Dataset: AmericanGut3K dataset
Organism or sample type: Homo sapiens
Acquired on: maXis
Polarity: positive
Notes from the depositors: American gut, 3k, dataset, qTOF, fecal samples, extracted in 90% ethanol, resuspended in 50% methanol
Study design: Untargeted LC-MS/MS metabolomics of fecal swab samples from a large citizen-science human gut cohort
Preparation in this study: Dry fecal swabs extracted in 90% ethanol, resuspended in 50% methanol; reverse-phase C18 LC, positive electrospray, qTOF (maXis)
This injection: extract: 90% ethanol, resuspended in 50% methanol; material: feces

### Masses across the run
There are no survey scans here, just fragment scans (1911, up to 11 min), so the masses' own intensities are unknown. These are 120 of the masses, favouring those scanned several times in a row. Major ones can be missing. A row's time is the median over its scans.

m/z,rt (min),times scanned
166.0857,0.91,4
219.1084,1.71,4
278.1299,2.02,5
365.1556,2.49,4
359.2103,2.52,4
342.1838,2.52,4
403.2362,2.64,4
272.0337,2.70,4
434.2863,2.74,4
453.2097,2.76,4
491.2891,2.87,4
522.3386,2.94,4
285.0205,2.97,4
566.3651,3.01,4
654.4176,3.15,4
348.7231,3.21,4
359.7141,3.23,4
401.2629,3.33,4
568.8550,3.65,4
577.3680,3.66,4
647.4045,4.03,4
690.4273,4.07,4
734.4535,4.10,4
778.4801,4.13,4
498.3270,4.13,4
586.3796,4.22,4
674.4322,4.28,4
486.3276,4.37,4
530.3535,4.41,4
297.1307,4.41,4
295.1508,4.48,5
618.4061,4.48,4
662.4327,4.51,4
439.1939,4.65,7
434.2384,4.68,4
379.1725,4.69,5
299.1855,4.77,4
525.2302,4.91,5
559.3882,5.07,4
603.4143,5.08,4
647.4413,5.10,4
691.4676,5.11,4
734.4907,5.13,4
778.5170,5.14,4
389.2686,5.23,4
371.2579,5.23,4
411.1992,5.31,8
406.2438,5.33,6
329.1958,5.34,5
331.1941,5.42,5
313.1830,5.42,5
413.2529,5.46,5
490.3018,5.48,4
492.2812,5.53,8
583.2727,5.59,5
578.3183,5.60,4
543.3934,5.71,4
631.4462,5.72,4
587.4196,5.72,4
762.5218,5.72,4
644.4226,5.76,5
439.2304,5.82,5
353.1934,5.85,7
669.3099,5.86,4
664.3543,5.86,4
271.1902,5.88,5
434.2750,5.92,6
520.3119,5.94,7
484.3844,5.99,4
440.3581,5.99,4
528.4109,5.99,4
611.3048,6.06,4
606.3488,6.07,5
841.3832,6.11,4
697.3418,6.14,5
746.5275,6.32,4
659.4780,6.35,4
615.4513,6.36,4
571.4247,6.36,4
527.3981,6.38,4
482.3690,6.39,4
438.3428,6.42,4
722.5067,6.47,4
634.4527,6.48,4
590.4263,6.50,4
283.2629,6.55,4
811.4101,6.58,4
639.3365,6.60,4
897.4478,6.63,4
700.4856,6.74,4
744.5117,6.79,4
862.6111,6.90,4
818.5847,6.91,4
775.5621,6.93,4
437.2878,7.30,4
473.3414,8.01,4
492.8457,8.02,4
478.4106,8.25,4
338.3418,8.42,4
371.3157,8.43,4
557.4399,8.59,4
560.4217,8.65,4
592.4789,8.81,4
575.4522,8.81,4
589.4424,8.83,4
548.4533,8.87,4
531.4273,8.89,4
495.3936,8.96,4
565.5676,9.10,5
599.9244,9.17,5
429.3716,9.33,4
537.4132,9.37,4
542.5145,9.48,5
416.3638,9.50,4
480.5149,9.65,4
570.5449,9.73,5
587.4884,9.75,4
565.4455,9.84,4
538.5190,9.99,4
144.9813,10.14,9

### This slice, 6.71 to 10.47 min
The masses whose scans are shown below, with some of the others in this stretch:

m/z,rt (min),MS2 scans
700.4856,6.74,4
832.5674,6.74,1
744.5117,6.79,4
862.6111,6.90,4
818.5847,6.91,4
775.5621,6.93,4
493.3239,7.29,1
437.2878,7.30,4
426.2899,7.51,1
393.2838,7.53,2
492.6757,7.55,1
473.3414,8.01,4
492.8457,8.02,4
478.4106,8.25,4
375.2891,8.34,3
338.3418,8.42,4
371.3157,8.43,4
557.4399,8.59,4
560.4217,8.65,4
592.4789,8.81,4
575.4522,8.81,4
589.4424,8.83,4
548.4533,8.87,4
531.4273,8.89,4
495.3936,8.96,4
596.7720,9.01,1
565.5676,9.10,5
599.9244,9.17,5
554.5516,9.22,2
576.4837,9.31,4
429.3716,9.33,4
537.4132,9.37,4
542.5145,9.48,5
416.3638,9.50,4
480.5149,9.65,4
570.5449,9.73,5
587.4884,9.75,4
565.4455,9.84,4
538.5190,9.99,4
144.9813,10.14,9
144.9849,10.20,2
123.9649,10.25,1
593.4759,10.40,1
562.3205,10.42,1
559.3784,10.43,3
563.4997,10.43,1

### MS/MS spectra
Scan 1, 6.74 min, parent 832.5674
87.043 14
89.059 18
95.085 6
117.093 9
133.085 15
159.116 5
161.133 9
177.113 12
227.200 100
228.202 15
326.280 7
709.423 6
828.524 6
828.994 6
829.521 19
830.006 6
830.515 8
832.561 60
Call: By mass alone: 161.133 C12H17+, 159.116 C12H15+, 95.085 C7H11+, 89.059 C4H9O2+, 87.043 C4H7O2+. Often a marker: 89.059 (polyethylene glycol unit); isomers are possible. No formula scored well. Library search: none.

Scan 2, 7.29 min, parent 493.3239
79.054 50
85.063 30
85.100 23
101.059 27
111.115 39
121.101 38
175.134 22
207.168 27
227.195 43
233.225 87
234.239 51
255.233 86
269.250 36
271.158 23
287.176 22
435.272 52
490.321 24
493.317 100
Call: By mass alone: 121.101 C9H13+, 85.100 C6H13+, 79.054 C6H7+. No formula scored well. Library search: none.

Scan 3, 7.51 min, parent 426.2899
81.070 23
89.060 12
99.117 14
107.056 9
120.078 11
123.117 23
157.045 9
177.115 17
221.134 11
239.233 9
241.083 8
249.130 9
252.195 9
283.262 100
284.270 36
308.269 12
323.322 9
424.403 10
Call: By mass alone: 123.117 C9H15+, 99.117 C7H15+, 89.060 C4H9O2+, 81.070 C6H9+. No formula scored well. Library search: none.

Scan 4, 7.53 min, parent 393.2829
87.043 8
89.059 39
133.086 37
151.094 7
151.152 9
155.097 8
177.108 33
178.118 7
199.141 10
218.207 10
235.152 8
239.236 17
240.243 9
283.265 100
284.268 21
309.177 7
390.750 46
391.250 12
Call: By mass alone: 89.059 C4H9O2+, 87.043 C4H7O2+. Often a marker: 89.059 (polyethylene glycol unit); isomers are possible. No formula scored well. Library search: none.

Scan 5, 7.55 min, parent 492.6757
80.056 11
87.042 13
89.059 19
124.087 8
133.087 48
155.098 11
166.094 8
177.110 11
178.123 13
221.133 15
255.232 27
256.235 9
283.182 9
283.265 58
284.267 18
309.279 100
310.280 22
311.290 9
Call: By mass alone: 89.059 C4H9O2+. Often a marker: 89.059 (polyethylene glycol unit); isomers are possible. No formula scored well. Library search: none.

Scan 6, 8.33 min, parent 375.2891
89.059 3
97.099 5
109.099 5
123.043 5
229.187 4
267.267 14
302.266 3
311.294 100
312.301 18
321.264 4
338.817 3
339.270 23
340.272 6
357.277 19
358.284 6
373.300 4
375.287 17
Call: Ion C24H39O3+, likely [M+H]+ of C24H38O3; structure open.

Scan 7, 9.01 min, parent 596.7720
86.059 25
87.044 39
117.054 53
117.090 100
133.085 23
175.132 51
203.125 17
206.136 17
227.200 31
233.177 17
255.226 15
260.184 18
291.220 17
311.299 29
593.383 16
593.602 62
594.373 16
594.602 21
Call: By mass alone: 117.054 C5H9O3+, 87.044 C4H7O2+, 86.059 C4H8NO+. No formula scored well. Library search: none.

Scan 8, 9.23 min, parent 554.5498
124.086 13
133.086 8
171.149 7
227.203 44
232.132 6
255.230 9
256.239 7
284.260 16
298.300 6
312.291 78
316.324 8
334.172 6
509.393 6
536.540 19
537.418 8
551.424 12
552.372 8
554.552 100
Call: Best ion formula, uncertain: C35H72NO3+.
Annotated peaks: 554.552 C35H72NO3+ (precursor); 536.540 C35H70NO2+ (H2O lost); 312.291 C19H38NO2+; 255.230 C16H31O2+

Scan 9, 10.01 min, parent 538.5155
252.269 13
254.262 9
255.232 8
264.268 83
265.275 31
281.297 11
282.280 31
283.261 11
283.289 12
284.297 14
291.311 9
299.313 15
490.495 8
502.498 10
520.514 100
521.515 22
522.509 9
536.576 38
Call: Tentatively the lipid Cer 34:1;O2 (C34H67NO3, [M+H]+).

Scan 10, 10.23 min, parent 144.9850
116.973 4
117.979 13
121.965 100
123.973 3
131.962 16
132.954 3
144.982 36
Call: Likely inorganic or metal-containing ion. A better scan would help confirm this.

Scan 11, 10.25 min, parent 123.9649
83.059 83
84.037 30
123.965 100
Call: Likely inorganic or metal-containing ion. A better scan would help confirm this.

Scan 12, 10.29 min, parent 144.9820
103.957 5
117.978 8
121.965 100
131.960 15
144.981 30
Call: Likely inorganic or metal-containing ion.

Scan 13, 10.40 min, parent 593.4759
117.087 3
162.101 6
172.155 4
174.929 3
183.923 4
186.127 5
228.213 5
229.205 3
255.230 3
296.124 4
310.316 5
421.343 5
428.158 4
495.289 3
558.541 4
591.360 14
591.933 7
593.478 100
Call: Best ion formula, uncertain: C36H65O6+. A better scan would help confirm this.

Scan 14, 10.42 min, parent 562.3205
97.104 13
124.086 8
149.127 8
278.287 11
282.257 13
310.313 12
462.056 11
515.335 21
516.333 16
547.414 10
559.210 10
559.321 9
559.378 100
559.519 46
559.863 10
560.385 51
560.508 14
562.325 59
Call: By mass alone: 149.127 C6H17N2O2+, 124.086 C6H10N3+. No formula scored well. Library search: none.

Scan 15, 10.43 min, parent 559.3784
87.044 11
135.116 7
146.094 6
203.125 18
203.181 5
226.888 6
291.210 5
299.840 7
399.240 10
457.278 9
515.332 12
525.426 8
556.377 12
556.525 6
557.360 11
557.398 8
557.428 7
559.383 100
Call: By mass alone: 135.116 C10H15+, 87.044 C4H7O2+. No formula scored well. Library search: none.

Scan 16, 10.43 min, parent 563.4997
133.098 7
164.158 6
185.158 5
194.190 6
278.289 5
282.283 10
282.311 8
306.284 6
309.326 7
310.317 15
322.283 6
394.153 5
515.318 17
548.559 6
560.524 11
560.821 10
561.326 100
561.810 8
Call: Composition C36H67O4+; not identified further. A better scan would help confirm this. Some main peaks are unassigned, so the spectrum may be mixed.

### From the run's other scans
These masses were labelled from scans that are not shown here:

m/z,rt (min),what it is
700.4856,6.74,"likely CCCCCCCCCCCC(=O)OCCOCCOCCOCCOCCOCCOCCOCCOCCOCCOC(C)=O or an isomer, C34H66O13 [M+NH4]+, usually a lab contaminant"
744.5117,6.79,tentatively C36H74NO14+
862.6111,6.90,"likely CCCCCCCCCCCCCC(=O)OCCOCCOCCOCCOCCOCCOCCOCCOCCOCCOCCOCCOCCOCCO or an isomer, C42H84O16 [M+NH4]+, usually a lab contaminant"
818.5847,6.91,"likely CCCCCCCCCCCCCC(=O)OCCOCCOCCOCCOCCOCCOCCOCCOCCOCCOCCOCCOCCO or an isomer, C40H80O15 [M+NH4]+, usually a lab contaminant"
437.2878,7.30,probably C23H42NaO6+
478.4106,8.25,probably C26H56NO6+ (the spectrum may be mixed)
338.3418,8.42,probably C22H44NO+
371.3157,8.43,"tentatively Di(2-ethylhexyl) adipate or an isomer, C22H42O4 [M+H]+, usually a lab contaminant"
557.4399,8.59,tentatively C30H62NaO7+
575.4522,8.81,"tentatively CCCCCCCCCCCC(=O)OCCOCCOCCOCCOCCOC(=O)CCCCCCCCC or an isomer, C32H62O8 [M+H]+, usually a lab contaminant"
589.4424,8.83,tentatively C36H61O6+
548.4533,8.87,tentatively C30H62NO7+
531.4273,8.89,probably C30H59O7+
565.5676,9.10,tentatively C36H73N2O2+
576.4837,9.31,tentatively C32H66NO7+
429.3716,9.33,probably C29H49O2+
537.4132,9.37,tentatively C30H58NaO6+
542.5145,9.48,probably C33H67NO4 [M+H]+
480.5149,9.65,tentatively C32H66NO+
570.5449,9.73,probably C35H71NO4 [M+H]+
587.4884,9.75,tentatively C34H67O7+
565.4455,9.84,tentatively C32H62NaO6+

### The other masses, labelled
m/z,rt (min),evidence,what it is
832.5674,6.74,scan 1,not assigned
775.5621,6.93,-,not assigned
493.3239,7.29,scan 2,not assigned
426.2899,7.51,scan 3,not assigned
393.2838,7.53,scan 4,not assigned
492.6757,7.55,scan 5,not assigned
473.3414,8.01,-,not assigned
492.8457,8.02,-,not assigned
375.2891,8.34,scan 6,probably C24H38O3 [M+H]+
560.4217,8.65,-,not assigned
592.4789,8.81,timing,"probably [M+NH4]+ of the molecule that gives 575.4522 (C32H62O8), usually a lab contaminant"
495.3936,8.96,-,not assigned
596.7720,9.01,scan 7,not assigned
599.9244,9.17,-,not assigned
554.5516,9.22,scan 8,tentatively C35H72NO3+
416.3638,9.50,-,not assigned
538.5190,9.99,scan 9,"tentatively Cer 34:1;O2, C34H67NO3 [M+H]+"
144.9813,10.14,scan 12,probably an inorganic or metal-containing ion
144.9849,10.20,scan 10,probably an inorganic or metal-containing ion
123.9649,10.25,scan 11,probably an inorganic or metal-containing ion
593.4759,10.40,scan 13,tentatively C36H65O6+
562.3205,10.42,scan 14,not assigned
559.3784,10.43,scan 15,not assigned
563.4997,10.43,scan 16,probably C36H67O4+ (the spectrum may be mixed)

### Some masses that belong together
- At 8.81 min, 2 masses probably come from one molecule, tentatively CCCCCCCCCCCC(=O)OCCOCCOCCOCCOCCOC(=O)CCCCCCCCC or an isomer (C32H62O8), usually a lab contaminant: 575.4522 [M+H]+ and 592.4789 [M+NH4]+.